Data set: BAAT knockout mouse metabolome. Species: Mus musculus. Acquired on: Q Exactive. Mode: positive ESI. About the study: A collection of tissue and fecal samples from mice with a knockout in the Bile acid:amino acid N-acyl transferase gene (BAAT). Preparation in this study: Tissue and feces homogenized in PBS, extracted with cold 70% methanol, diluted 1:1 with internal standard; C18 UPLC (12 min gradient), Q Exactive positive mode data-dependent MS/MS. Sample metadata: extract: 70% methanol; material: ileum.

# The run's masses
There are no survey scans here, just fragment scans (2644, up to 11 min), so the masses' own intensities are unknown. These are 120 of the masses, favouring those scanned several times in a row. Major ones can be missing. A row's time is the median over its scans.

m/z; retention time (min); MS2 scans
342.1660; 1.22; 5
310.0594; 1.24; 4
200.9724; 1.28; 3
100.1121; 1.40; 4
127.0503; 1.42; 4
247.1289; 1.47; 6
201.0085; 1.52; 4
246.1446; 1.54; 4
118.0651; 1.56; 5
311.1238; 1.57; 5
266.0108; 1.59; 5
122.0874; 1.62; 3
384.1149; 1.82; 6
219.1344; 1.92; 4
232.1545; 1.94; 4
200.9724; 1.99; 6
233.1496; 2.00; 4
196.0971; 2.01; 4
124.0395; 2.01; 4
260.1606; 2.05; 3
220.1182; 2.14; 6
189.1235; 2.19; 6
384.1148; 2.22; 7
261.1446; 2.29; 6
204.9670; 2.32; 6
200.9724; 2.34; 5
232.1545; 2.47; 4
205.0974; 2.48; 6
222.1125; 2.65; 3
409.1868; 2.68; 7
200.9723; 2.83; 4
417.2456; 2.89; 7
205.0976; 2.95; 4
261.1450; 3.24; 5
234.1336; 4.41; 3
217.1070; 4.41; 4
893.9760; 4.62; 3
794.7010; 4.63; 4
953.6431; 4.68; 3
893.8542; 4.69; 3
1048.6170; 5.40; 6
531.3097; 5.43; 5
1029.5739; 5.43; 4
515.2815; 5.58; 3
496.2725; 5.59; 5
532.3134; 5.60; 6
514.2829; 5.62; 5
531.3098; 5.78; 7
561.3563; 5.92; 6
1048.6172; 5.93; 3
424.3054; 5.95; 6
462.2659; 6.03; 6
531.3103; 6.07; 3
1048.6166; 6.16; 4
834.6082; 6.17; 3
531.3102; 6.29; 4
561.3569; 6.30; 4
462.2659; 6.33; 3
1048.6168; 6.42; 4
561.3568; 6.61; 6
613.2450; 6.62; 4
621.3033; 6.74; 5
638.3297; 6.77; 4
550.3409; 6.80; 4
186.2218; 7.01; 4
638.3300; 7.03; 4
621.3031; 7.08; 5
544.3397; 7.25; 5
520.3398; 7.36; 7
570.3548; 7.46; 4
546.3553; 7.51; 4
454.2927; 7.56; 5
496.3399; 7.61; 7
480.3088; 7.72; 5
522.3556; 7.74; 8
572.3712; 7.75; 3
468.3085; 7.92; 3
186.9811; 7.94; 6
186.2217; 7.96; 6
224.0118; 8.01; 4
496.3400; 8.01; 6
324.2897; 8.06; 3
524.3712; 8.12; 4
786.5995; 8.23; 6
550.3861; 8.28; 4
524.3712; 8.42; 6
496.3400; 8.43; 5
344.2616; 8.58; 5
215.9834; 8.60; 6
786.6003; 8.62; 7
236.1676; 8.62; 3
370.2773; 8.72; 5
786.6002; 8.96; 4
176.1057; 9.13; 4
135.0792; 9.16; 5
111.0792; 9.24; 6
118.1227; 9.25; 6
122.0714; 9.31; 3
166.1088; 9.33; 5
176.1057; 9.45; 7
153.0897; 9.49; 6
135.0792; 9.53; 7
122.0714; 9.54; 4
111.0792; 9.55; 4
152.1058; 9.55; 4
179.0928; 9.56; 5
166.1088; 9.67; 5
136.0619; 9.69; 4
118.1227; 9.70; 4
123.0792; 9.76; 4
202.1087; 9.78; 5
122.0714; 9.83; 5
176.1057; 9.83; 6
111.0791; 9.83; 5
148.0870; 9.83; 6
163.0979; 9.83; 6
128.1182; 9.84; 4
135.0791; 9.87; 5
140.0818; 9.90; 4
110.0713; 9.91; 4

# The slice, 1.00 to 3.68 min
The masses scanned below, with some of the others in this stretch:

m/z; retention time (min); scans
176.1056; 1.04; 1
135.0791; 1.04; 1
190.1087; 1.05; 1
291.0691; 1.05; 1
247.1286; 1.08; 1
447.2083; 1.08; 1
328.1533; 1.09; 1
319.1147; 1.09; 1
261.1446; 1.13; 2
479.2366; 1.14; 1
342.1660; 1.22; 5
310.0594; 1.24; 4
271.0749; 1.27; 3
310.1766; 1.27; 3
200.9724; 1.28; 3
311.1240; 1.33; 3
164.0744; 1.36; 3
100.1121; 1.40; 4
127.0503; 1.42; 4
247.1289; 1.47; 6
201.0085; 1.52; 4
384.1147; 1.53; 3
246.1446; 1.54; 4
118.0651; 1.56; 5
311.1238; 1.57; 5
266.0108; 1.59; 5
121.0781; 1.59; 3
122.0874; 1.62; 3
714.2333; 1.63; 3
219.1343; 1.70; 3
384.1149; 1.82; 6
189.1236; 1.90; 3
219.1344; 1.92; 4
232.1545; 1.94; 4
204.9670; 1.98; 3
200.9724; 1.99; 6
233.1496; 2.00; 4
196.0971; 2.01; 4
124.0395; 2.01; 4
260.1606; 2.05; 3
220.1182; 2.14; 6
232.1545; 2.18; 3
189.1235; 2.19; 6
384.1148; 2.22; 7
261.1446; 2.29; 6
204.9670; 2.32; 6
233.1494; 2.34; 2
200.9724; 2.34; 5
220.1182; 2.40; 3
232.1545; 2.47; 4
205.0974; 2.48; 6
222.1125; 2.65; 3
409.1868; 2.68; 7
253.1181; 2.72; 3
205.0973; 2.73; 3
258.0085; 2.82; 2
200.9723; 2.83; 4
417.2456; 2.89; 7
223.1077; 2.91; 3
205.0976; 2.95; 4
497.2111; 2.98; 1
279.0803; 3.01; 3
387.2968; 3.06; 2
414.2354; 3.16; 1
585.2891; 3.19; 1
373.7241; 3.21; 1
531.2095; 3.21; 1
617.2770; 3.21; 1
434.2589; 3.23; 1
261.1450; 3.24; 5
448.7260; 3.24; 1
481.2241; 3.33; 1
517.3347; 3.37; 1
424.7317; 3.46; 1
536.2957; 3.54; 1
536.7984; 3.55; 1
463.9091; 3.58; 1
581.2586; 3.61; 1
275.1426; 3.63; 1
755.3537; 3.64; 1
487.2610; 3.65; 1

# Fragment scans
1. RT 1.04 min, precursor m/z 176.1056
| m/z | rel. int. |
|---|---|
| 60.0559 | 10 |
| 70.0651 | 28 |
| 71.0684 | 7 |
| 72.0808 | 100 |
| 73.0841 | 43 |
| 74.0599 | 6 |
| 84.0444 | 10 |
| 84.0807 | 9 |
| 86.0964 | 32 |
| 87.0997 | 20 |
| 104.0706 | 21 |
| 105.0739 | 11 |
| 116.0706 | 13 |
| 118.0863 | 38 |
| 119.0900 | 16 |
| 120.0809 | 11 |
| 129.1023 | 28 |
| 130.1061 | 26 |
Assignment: Ion formula probably C11H14NO+. Some main peaks are unassigned, so the spectrum may be mixed.

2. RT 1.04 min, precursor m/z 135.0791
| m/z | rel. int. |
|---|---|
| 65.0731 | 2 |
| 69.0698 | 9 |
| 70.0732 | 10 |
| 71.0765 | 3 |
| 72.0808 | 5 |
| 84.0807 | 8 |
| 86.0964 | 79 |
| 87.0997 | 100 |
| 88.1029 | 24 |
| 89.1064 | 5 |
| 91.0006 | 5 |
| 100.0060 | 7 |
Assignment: Fragments with one fitting formula: 86.0964 C5H12N+, 72.0808 C4H10N+, 69.0698 C5H9+. Often a marker: 86.0964 (leucine or isoleucine immonium); isomers are possible.

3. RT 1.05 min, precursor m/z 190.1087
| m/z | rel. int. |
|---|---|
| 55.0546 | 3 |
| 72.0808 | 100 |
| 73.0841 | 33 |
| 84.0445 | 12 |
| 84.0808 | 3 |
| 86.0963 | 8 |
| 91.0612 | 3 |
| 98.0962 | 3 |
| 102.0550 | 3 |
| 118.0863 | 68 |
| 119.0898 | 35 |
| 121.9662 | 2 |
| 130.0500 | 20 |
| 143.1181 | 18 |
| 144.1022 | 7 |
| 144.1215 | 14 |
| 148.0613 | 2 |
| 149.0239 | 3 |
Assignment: Ion formula probably C9H12N5+. Another ion of the same compound would help confirm this. Some main peaks are unassigned, so the spectrum may be mixed.

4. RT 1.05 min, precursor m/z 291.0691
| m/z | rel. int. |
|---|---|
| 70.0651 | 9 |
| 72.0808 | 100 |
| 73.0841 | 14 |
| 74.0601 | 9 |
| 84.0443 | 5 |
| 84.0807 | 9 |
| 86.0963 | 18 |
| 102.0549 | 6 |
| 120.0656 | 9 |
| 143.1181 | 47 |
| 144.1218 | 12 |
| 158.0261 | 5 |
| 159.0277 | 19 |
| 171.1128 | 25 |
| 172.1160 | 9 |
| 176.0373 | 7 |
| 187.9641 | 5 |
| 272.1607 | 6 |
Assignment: Tentatively Inosine, O=c1nc[nH]c2c1ncn2C1OC(CO)C(O)C1O (C10H12N4O5, [M+Na]+). A better scan would help confirm this.
Annotated peaks:
m/z 70.0651 C4H8N+
m/z 72.0808 C4H10N+
m/z 74.0601 C3H8NO+
m/z 84.0443 C4H6NO+
m/z 84.0807 C5H10N+
m/z 102.0549 C4H8NO2+
m/z 120.0656 C4H10NO3+
m/z 159.0277 C5H4N4NaO+
Ranked candidates for C10H12N4O5 [M+Na]+:
Inosine, O=c1nc[nH]c2c1ncn2C1OC(CO)C(O)C1O: 58%
2-(hydroxymethyl)-5-(7H-purin-6-yloxy)oxolane-3,4-diol, OCC1OC(Oc2ncnc3nc[nH]c23)C(O)C1O: 3%
something else: 39%

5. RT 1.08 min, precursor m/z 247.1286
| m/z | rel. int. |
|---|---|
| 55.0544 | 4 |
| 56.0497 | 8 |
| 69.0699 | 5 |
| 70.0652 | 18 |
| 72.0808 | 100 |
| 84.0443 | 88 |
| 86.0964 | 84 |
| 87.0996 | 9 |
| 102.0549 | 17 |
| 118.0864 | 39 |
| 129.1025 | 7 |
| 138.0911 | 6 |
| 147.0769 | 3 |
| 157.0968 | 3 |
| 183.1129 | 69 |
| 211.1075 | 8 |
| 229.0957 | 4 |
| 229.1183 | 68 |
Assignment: [M+H]+ of C10H18N2O5; a weak lead is H-glu-val-oh, CC(C)C(NC(=O)C(N)CCC(=O)O)C(=O)O or something close to it. Class: Carboxylic acids and derivatives.
Annotated peaks:
m/z 55.0544 C4H7+
m/z 56.0497 C3H6N+
m/z 69.0699 C5H9+
m/z 70.0652 C4H8N+
m/z 72.0808 C4H10N+
m/z 84.0443 C4H6NO+
m/z 86.0964 C5H12N+
m/z 102.0549 C4H8NO2+
m/z 118.0864 C5H12NO2+
m/z 129.1025 C6H13N2O+
m/z 138.0911 C8H12NO+
m/z 183.1129 C9H15N2O2+
m/z 211.1075 C10H15N2O3+
m/z 229.1183 C10H17N2O4+

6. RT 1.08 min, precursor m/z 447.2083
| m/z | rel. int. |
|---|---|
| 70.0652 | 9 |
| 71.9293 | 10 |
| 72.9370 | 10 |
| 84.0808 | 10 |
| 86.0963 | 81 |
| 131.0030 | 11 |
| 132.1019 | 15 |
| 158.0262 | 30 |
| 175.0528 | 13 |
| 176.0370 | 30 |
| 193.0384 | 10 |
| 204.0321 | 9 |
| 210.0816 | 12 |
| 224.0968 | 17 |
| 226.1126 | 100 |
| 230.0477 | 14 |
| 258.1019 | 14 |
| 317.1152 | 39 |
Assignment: Probably not a sample metabolite as such: iron adduct ion, FeC18H39N4O3S+.

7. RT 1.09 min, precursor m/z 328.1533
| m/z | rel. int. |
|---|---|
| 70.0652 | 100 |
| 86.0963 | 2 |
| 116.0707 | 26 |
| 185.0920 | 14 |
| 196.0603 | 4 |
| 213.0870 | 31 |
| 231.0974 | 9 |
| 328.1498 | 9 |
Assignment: Ranked ion formulas (unconfirmed): C11H26N3O6S+, score 0.70. If right, neutral C11H25N3O6S, [M+H]+. If C11H26N3O6S+: fragment formulas: 231.0974 C9H15N2O5+, 213.0870 C9H13N2O4+, 185.0920 C8H13N2O3+, 116.0707 C5H10NO2+, 70.0652 C4H8N+.

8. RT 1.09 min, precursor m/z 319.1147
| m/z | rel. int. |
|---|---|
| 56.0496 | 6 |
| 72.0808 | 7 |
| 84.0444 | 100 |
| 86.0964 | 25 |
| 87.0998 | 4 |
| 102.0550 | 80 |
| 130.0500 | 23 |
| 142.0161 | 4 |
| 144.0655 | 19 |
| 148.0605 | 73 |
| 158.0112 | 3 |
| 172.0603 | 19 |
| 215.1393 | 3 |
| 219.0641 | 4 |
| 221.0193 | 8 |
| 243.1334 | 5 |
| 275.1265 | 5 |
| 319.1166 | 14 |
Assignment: [M+H]+ of C12H18N2O8; a weak lead is CC(=O)NC(CCC(=O)O)C(=O)NC(CCC(=O)O)C(=O)O or something close to it. Class: Carboxylic acids and derivatives.
Annotated peaks:
m/z 56.0496 C3H6N+
m/z 72.0808 C4H10N+
m/z 84.0444 C4H6NO+
m/z 86.0964 C5H12N+
m/z 102.0550 C4H8NO2+
m/z 130.0500 C5H8NO3+
m/z 144.0655 C6H10NO3+
m/z 148.0605 C5H10NO4+
m/z 172.0603 C7H10NO4+
m/z 221.0193 C9H5N2O5+
m/z 319.1166 C12H19N2O8+ (precursor)

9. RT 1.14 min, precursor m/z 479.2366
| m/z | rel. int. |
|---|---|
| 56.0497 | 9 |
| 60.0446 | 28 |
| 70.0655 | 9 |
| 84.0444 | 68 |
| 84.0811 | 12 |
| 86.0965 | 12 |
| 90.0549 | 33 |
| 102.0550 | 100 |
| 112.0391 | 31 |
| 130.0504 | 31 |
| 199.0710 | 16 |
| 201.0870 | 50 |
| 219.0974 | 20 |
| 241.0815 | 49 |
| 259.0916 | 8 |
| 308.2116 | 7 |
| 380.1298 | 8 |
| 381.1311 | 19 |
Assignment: Fragments with one fitting formula: 130.0504 C5H8NO3+, 112.0391 C5H6NO2+, 102.0550 C4H8NO2+, 90.0549 C3H8NO2+, 86.0965 C5H12N+, 84.0811 C5H10N+, 84.0444 C4H6NO+, 70.0655 C4H8N+, 60.0446 C2H6NO+, 56.0497 C3H6N+. Often a marker: 84.0444 (glutamate or glutamine fragment); isomers are possible.

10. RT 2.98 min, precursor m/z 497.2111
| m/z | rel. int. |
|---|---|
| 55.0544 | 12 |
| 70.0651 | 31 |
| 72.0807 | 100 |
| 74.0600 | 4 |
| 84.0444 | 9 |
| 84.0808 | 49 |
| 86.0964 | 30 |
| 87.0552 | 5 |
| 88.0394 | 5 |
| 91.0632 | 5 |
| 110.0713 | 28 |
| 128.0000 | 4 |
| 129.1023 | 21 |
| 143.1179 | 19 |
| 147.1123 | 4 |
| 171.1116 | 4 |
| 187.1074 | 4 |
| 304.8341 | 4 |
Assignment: Fragments with one fitting formula: 143.1179 C7H15N2O+, 129.1023 C6H13N2O+, 110.0713 C5H8N3+, 87.0552 C3H7N2O+, 86.0964 C5H12N+, 84.0808 C5H10N+, 84.0444 C4H6NO+, 72.0807 C4H10N+, 70.0651 C4H8N+, 55.0544 C4H7+. Often a marker: 110.0713 (histidine immonium), 86.0964 (leucine or isoleucine immonium), 84.0808 (lysine or pipecolate immonium); isomers are possible.

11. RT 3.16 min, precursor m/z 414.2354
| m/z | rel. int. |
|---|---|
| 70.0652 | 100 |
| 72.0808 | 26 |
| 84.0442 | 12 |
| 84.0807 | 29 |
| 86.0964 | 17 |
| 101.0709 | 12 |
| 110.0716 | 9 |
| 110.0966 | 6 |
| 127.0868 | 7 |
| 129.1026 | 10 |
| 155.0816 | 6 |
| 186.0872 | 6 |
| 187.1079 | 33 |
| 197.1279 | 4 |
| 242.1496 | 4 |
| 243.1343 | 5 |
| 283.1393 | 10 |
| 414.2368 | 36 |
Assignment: Ion C18H32N5O6+, likely [M+H]+ of C18H31N5O6; structure open.
Annotated peaks:
m/z 70.0652 C4H8N+
m/z 72.0808 C4H10N+
m/z 84.0442 C4H6NO+
m/z 84.0807 C5H10N+
m/z 86.0964 C5H12N+
m/z 101.0709 C4H9N2O+
m/z 110.0716 C5H8N3+
m/z 110.0966 C7H12N+
m/z 127.0868 C6H11N2O+
m/z 129.1026 C6H13N2O+
m/z 155.0816 C7H11N2O2+
m/z 186.0872 C7H12N3O3+
m/z 187.1079 C8H15N2O3+
m/z 242.1496 C11H20N3O3+
m/z 243.1343 C11H19N2O4+
m/z 283.1393 C12H19N4O4+
m/z 414.2368 C18H32N5O6+ (precursor)
Ranked candidates for C18H31N5O6 [M+H]+:
CCC(C)C(NC(=O)C(CCC(N)=O)NC(=O)CNC(=O)C1CCCN1)C(=O)O (in silico): 7%
CC(C)CC(NC(=O)C(CCC(N)=O)NC(=O)CNC(=O)C1CCCN1)C(=O)O (in silico): 3%
something else: 90%

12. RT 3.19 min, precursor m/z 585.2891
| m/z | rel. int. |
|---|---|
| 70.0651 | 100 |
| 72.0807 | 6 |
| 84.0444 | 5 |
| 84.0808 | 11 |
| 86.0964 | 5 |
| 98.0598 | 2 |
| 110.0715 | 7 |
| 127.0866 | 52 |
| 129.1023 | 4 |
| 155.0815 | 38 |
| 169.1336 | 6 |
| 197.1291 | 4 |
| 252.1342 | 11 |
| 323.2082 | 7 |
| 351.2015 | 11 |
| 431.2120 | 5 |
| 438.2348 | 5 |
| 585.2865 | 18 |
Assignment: Ion C25H41N6O10+, likely [M+H]+ of C25H40N6O10; structure open. Class: Polypeptides.
Annotated peaks:
m/z 70.0651 C4H8N+
m/z 72.0807 C4H10N+
m/z 84.0444 C4H6NO+
m/z 84.0808 C5H10N+
m/z 86.0964 C5H12N+
m/z 110.0715 C5H8N3+
m/z 127.0866 C6H11N2O+
m/z 129.1023 C6H13N2O+
m/z 155.0815 C7H11N2O2+
m/z 169.1336 C9H17N2O+
m/z 252.1342 C12H18N3O3+
m/z 323.2082 C16H27N4O3+
m/z 585.2865 C25H41N6O10+ (precursor)
Ranked candidates for C25H40N6O10 [M+H]+:
CC(C)C(NC(=O)C1CCCN1C(=O)C1CCCN1C(=O)CN)C(=O)NC(CO)C(=O)NC(CCC(=O)O)C(=O)O (in silico): 21%
something else: 79%

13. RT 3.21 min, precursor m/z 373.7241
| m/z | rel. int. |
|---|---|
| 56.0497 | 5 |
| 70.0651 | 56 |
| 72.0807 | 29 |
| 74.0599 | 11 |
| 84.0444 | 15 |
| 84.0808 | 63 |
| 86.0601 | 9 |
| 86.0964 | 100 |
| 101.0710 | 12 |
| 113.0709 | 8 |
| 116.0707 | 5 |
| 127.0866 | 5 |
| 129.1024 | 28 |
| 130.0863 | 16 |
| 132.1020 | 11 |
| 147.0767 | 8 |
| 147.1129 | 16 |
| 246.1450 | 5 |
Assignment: Fragments with one fitting formula: 147.1129 C6H15N2O2+, 147.0767 C5H11N2O3+, 132.1020 C6H14NO2+, 130.0863 C6H12NO2+, 129.1024 C6H13N2O+, 127.0866 C6H11N2O+, 113.0709 C5H9N2O+, 101.0710 C4H9N2O+, 86.0964 C5H12N+, 86.0601 C4H8NO+, 84.0808 C5H10N+, 84.0444 C4H6NO+, 74.0599 C3H8NO+, 72.0807 C4H10N+, 70.0651 C4H8N+. Often a marker: 86.0964 (leucine or isoleucine immonium), 84.0808 (lysine or pipecolate immonium), 70.0651 (proline immonium); isomers are possible.

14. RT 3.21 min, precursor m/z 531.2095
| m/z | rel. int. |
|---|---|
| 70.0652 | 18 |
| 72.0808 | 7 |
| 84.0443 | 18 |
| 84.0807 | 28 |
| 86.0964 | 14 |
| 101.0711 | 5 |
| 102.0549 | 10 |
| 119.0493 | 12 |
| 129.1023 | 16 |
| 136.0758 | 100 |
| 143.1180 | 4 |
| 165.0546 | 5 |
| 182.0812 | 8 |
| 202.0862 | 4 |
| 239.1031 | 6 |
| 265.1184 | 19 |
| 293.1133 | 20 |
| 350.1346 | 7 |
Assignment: Ion C25H31N4O9+, likely [M+H]+ of C25H30N4O9; structure open. Class: Polypeptides.
Annotated peaks:
m/z 70.0652 C4H8N+
m/z 72.0808 C4H10N+
m/z 84.0443 C4H6NO+
m/z 84.0807 C5H10N+
m/z 86.0964 C5H12N+
m/z 101.0711 C4H9N2O+
m/z 102.0549 C4H8NO2+
m/z 119.0493 C8H7O+
m/z 129.1023 C6H13N2O+
m/z 136.0758 C8H10NO+
m/z 143.1180 C7H15N2O+
m/z 165.0546 C9H9O3+
m/z 182.0812 C9H12NO3+
m/z 202.0862 C12H12NO2+
m/z 239.1031 C11H15N2O4+
m/z 265.1184 C13H17N2O4+
m/z 293.1133 C14H17N2O5+
m/z 350.1346 C16H20N3O6+
Ranked candidates for C25H30N4O9 [M+H]+:
NC(Cc1ccc(O)cc1)C(=O)NC(CCC(=O)O)C(=O)NCC(=O)NC(Cc1ccc(O)cc1)C(=O)O (in silico): 22%
something else: 78%

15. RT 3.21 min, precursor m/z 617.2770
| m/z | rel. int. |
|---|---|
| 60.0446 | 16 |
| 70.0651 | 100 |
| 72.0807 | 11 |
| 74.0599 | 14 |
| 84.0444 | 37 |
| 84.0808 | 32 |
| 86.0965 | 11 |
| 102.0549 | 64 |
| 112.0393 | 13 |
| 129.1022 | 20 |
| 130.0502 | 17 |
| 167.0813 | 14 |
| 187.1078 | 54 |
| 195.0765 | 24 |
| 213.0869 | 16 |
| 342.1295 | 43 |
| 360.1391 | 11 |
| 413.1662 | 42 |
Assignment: Ion C25H41N6O12+, likely [M+H]+ of C25H40N6O12; structure open. Class: Polypeptides.
Annotated peaks:
m/z 60.0446 C2H6NO+
m/z 70.0651 C4H8N+
m/z 72.0807 C4H10N+
m/z 74.0599 C3H8NO+
m/z 84.0444 C4H6NO+
m/z 84.0808 C5H10N+
m/z 86.0965 C5H12N+
m/z 102.0549 C4H8NO2+
m/z 112.0393 C5H6NO2+
m/z 129.1022 C6H13N2O+
m/z 130.0502 C5H8NO3+
m/z 167.0813 C8H11N2O2+
m/z 187.1078 C8H15N2O3+
m/z 195.0765 C9H11N2O3+
m/z 213.0869 C9H13N2O4+
m/z 342.1295 C14H20N3O7+
Ranked candidates for C25H40N6O12 [M+H]+:
CC(=O)NC(CO)C(=O)NC(CCC(=O)O)C(=O)NC(C(=O)NC(C)C(=O)N1CCCC1C(=O)NC(C)C(=O)O)C(C)O (in silico): 12%
something else: 88%

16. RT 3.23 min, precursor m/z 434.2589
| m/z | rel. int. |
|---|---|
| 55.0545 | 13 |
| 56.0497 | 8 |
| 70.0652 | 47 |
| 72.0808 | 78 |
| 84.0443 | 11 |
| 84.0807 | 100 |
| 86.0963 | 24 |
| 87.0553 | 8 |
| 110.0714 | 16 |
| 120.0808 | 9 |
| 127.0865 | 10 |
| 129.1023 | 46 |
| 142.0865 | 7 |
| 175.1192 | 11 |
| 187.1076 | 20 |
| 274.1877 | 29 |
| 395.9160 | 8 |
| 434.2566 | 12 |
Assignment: Fragments with one fitting formula: 142.0865 C7H12NO2+, 129.1023 C6H13N2O+, 127.0865 C6H11N2O+, 120.0808 C8H10N+, 110.0714 C5H8N3+, 87.0553 C3H7N2O+, 86.0963 C5H12N+, 84.0807 C5H10N+, 84.0443 C4H6NO+, 72.0808 C4H10N+, 70.0652 C4H8N+, 56.0497 C3H6N+, 55.0545 C4H7+. Often a marker: 110.0714 (histidine immonium), 86.0963 (leucine or isoleucine immonium), 84.0807 (lysine or pipecolate immonium); isomers are possible.

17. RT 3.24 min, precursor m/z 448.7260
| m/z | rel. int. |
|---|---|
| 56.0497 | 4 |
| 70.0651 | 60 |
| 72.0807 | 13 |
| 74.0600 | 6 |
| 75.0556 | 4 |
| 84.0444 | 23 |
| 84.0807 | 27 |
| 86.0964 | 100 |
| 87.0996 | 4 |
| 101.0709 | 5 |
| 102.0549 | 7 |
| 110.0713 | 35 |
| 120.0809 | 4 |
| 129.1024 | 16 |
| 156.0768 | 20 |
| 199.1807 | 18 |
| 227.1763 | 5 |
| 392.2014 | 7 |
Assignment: Fragments with one fitting formula: 156.0768 C6H10N3O2+, 129.1024 C6H13N2O+, 110.0713 C5H8N3+, 102.0549 C4H8NO2+, 101.0709 C4H9N2O+, 86.0964 C5H12N+, 84.0807 C5H10N+, 84.0444 C4H6NO+, 74.0600 C3H8NO+, 72.0807 C4H10N+, 70.0651 C4H8N+. Often a marker: 110.0713 (histidine immonium), 86.0964 (leucine or isoleucine immonium), 84.0807 (lysine or pipecolate immonium); isomers are possible.

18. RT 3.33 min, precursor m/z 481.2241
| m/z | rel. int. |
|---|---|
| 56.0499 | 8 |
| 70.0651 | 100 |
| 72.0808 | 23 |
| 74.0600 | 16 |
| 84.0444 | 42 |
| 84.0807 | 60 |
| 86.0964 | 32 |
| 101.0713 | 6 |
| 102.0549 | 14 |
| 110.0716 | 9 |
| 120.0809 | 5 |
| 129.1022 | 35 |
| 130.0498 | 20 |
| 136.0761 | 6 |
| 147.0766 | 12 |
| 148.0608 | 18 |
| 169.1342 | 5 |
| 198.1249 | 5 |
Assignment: Fragments with one fitting formula: 148.0608 C5H10NO4+, 147.0766 C5H11N2O3+, 136.0761 C8H10NO+, 130.0498 C5H8NO3+, 129.1022 C6H13N2O+, 110.0716 C5H8N3+, 102.0549 C4H8NO2+, 101.0713 C4H9N2O+, 86.0964 C5H12N+, 84.0807 C5H10N+, 84.0444 C4H6NO+, 74.0600 C3H8NO+, 72.0808 C4H10N+, 70.0651 C4H8N+, 56.0499 C3H6N+. Often a marker: 86.0964 (leucine or isoleucine immonium), 84.0807 (lysine or pipecolate immonium), 84.0444 (glutamate or glutamine fragment); isomers are possible.

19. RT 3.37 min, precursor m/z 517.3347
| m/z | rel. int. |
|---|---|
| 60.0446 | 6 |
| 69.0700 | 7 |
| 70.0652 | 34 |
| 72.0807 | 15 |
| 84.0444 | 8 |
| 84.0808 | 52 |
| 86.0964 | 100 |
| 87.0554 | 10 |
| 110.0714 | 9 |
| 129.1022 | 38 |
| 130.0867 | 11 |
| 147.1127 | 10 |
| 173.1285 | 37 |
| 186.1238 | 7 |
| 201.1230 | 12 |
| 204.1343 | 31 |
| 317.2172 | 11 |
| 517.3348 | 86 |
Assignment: Ion C23H45N6O7+, likely [M+H]+ of C23H44N6O7; structure open.
Annotated peaks:
m/z 60.0446 C2H6NO+
m/z 69.0700 C5H9+
m/z 70.0652 C4H8N+
m/z 72.0807 C4H10N+
m/z 84.0444 C4H6NO+
m/z 84.0808 C5H10N+
m/z 86.0964 C5H12N+
m/z 87.0554 C3H7N2O+
m/z 110.0714 C5H8N3+
m/z 129.1022 C6H13N2O+
m/z 130.0867 C6H12NO2+
m/z 147.1127 C6H15N2O2+
m/z 173.1285 C8H17N2O2+
m/z 186.1238 C8H16N3O2+
m/z 201.1230 C9H17N2O3+
m/z 204.1343 C8H18N3O3+
m/z 517.3348 C23H45N6O7+ (precursor)

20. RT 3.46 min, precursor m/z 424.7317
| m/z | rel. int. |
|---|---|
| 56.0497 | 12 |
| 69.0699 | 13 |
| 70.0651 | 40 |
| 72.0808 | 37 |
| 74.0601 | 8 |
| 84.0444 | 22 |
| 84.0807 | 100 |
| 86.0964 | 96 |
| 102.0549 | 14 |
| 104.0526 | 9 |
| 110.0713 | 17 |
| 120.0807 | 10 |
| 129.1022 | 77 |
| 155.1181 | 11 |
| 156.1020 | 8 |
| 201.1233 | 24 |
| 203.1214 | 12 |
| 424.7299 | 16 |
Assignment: Fragments with one fitting formula: 156.1020 C8H14NO2+, 155.1181 C8H15N2O+, 129.1022 C6H13N2O+, 120.0807 C8H10N+, 110.0713 C5H8N3+, 102.0549 C4H8NO2+, 86.0964 C5H12N+, 84.0807 C5H10N+, 84.0444 C4H6NO+, 74.0601 C3H8NO+, 72.0808 C4H10N+, 70.0651 C4H8N+, 69.0699 C5H9+, 56.0497 C3H6N+. Often a marker: 110.0713 (histidine immonium), 86.0964 (leucine or isoleucine immonium), 84.0807 (lysine or pipecolate immonium); isomers are possible.

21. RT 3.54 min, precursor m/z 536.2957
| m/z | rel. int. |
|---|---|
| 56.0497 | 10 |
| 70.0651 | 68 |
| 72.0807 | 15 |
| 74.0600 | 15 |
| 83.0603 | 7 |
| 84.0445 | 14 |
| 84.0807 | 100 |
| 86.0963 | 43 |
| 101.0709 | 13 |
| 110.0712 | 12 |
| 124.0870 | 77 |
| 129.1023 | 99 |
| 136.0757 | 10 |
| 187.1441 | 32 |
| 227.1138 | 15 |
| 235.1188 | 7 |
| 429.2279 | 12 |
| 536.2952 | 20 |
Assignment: Fragments with one fitting formula: 136.0757 C8H10NO+, 129.1023 C6H13N2O+, 124.0870 C6H10N3+, 110.0712 C5H8N3+, 101.0709 C4H9N2O+, 86.0963 C5H12N+, 84.0807 C5H10N+, 84.0445 C4H6NO+, 83.0603 C4H7N2+, 74.0600 C3H8NO+, 72.0807 C4H10N+, 70.0651 C4H8N+, 56.0497 C3H6N+. Often a marker: 86.0963 (leucine or isoleucine immonium), 84.0807 (lysine or pipecolate immonium), 70.0651 (proline immonium); isomers are possible. Ranked ion formulas (unconfirmed): C27H42N3O8+, score 0.12.

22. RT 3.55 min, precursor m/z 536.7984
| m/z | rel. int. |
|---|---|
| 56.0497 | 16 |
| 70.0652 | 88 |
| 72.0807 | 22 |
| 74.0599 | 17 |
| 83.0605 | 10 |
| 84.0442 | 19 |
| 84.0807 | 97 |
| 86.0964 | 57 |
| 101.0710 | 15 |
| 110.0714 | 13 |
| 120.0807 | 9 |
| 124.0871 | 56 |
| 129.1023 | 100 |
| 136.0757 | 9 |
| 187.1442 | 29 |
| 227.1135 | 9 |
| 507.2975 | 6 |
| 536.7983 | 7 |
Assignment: Fragments with one fitting formula: 136.0757 C8H10NO+, 129.1023 C6H13N2O+, 124.0871 C6H10N3+, 120.0807 C8H10N+, 110.0714 C5H8N3+, 101.0710 C4H9N2O+, 86.0964 C5H12N+, 84.0807 C5H10N+, 84.0442 C4H6NO+, 83.0605 C4H7N2+, 74.0599 C3H8NO+, 72.0807 C4H10N+, 70.0652 C4H8N+, 56.0497 C3H6N+. Often a marker: 86.0964 (leucine or isoleucine immonium), 84.0807 (lysine or pipecolate immonium), 84.0442 (glutamate or glutamine fragment); isomers are possible.

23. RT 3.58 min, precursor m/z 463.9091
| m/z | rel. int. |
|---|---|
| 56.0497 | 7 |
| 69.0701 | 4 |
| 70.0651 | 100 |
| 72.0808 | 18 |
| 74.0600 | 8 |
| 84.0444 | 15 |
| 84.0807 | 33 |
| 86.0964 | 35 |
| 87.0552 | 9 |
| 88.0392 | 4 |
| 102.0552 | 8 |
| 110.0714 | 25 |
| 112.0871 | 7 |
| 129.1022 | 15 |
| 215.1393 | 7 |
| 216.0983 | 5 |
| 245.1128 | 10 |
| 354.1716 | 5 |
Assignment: Fragments with one fitting formula: 129.1022 C6H13N2O+, 112.0871 C5H10N3+, 110.0714 C5H8N3+, 102.0552 C4H8NO2+, 87.0552 C3H7N2O+, 86.0964 C5H12N+, 84.0807 C5H10N+, 84.0444 C4H6NO+, 74.0600 C3H8NO+, 72.0808 C4H10N+, 70.0651 C4H8N+, 56.0497 C3H6N+. Often a marker: 110.0714 (histidine immonium), 86.0964 (leucine or isoleucine immonium), 84.0807 (lysine or pipecolate immonium); isomers are possible.

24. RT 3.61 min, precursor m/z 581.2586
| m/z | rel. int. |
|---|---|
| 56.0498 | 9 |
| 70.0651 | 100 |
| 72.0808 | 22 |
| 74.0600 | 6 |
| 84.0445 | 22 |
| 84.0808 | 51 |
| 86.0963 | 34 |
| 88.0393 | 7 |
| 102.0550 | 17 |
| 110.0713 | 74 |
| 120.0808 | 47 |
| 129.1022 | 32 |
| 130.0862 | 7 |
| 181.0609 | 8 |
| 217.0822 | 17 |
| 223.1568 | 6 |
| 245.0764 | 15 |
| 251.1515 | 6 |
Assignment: Fragments with one fitting formula: 130.0862 C6H12NO2+, 129.1022 C6H13N2O+, 120.0808 C8H10N+, 110.0713 C5H8N3+, 102.0550 C4H8NO2+, 88.0393 C3H6NO2+, 86.0963 C5H12N+, 84.0808 C5H10N+, 84.0445 C4H6NO+, 74.0600 C3H8NO+, 72.0808 C4H10N+, 70.0651 C4H8N+, 56.0498 C3H6N+. Often a marker: 120.0808 (phenylalanine immonium), 110.0713 (histidine immonium), 86.0963 (leucine or isoleucine immonium); isomers are possible.

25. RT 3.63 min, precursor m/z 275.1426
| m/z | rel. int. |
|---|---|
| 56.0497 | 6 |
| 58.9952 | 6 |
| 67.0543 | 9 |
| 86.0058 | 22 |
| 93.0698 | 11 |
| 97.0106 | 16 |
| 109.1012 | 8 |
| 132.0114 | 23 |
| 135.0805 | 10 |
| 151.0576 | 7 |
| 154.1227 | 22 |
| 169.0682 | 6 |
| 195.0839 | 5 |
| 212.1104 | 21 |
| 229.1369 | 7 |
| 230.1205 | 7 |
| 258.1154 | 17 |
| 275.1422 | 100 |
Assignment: Ion C12H23N2O3S+, likely [M+H]+ of C12H22N2O3S; structure open. Class: Carboxylic acids and derivatives.
Annotated peaks:
m/z 56.0497 C3H6N+
m/z 58.9952 C2H3S+
m/z 67.0543 C5H7+
m/z 86.0058 C3H4NS+
m/z 93.0698 C7H9+
m/z 97.0106 C5H5S+
m/z 109.1012 C8H13+
m/z 132.0114 C4H6NO2S+
m/z 135.0805 C9H11O+
m/z 151.0576 C9H11S+
m/z 154.1227 C9H16NO+
m/z 169.0682 C9H13OS+
m/z 195.0839 C11H15OS+
m/z 212.1104 C11H18NOS+
m/z 229.1369 C11H21N2OS+
m/z 230.1205 C11H20NO2S+
m/z 258.1154 C12H20NO3S+
m/z 275.1422 C12H23N2O3S+ (precursor)
Ranked candidates for C12H22N2O3S [M+H]+:
NC(=O)CCCCCCCC1NC(C(=O)O)CS1 (in silico): 13%
something else: 87%

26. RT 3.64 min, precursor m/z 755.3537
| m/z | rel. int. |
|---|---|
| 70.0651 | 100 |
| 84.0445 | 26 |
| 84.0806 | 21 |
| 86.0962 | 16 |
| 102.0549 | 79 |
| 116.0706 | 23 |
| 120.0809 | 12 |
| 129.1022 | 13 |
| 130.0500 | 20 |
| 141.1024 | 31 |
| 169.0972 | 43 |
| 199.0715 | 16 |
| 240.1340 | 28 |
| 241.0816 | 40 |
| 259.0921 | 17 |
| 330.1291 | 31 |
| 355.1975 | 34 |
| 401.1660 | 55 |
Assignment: Fragments with one fitting formula: 169.0972 C8H13N2O2+, 141.1024 C7H13N2O+, 130.0500 C5H8NO3+, 129.1022 C6H13N2O+, 120.0809 C8H10N+, 116.0706 C5H10NO2+, 102.0549 C4H8NO2+, 86.0962 C5H12N+, 84.0806 C5H10N+, 84.0445 C4H6NO+, 70.0651 C4H8N+. Often a marker: 86.0962 (leucine or isoleucine immonium), 84.0806 (lysine or pipecolate immonium), 84.0445 (glutamate or glutamine fragment); isomers are possible.

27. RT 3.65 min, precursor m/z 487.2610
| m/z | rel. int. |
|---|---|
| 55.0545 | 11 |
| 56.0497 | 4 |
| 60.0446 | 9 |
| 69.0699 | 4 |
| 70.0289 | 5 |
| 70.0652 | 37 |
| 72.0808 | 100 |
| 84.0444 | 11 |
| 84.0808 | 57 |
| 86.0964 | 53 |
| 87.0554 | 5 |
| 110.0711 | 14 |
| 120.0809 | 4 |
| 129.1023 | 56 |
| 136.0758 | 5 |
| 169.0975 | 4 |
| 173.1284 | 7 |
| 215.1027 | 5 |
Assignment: Fragments with one fitting formula: 173.1284 C8H17N2O2+, 136.0758 C8H10NO+, 129.1023 C6H13N2O+, 110.0711 C5H8N3+, 86.0964 C5H12N+, 84.0808 C5H10N+, 84.0444 C4H6NO+, 72.0808 C4H10N+, 70.0652 C4H8N+, 60.0446 C2H6NO+, 55.0545 C4H7+. Often a marker: 86.0964 (leucine or isoleucine immonium), 84.0808 (lysine or pipecolate immonium), 70.0652 (proline immonium); isomers are possible.

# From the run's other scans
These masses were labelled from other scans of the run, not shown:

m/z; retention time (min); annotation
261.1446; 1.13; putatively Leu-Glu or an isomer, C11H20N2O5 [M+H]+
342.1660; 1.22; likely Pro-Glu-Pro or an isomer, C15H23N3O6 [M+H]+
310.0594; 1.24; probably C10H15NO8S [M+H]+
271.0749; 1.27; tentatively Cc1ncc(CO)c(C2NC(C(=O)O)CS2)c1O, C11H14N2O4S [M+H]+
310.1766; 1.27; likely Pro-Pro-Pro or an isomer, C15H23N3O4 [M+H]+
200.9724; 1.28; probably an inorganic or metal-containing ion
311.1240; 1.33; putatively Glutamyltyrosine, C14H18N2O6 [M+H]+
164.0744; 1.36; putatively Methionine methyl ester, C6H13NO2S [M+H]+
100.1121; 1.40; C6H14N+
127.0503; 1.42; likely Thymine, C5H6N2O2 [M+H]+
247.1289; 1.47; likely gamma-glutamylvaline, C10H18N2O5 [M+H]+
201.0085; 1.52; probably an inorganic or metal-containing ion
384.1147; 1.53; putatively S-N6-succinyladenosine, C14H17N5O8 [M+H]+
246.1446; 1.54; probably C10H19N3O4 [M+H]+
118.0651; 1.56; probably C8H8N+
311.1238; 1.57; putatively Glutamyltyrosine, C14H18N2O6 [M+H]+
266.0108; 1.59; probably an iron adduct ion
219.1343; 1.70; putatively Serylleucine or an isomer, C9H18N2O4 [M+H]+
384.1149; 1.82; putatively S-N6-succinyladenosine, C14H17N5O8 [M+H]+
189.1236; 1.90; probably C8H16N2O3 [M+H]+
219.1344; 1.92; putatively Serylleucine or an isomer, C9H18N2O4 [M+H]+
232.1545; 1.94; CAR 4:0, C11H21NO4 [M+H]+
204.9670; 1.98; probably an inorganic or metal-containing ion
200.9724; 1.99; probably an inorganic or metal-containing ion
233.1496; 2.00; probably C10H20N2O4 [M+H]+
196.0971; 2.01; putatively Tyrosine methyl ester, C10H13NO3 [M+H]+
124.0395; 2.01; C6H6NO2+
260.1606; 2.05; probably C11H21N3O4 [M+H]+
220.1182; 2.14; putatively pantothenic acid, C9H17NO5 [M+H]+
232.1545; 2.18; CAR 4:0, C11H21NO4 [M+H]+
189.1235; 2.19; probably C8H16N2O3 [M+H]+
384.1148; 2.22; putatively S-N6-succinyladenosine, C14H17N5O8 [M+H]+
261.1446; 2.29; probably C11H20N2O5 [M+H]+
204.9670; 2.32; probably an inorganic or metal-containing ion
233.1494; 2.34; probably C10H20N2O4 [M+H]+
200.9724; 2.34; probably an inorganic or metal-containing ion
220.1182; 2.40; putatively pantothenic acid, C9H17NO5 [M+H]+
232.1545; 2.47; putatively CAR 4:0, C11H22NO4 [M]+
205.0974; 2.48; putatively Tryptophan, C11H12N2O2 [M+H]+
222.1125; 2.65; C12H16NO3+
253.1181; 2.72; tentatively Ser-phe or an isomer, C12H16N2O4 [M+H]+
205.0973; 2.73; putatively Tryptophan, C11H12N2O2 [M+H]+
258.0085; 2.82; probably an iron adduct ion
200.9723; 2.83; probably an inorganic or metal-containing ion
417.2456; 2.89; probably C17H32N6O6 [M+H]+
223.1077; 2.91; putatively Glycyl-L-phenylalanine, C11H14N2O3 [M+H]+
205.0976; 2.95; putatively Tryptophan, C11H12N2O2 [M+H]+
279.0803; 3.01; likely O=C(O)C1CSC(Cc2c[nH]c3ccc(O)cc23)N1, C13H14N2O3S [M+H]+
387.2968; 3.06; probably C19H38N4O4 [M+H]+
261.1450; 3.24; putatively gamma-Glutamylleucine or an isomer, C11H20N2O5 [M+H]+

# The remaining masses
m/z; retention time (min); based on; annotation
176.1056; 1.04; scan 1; tentatively C11H14NO+ (the spectrum may be mixed)
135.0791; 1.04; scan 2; no label
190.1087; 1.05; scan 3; tentatively C9H12N5+ (the spectrum may be mixed)
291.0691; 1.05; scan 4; tentatively Inosine, C10H12N4O5 [M+Na]+
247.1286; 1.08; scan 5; tentatively H-glu-val-oh or an isomer, C10H18N2O5 [M+H]+
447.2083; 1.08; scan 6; probably an iron adduct ion
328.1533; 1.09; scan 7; no label
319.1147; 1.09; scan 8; tentatively CC(=O)NC(CCC(=O)O)C(=O)NC(CCC(=O)O)C(=O)O or an isomer, C12H18N2O8 [M+H]+
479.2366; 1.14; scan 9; no label
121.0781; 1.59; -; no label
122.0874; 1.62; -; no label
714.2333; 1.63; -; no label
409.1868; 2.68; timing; probably [2M+H]+ of the molecule that gives 205.0973 (putatively Tryptophan)
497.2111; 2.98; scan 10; no label
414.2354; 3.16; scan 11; probably C18H31N5O6 [M+H]+
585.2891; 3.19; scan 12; probably C25H40N6O10 [M+H]+
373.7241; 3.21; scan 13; no label
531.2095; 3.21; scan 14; probably C25H30N4O9 [M+H]+
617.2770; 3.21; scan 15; probably C25H40N6O12 [M+H]+
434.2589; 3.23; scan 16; no label
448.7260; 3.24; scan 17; no label
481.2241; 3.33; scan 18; no label
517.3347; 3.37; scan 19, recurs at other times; probably C23H44N6O7 [M+H]+ (perhaps background, or a peak's tail)
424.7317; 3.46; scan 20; no label
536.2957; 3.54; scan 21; no label
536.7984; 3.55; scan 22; no label
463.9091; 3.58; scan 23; no label
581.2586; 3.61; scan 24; no label
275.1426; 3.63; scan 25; probably C12H22N2O3S [M+H]+
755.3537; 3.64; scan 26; no label
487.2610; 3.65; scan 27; no label

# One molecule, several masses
- At 2.73 min, 2 masses probably come from one molecule, putatively Tryptophan (C11H12N2O2): 205.0973 [M+H]+ and 409.1868 [2M+H]+.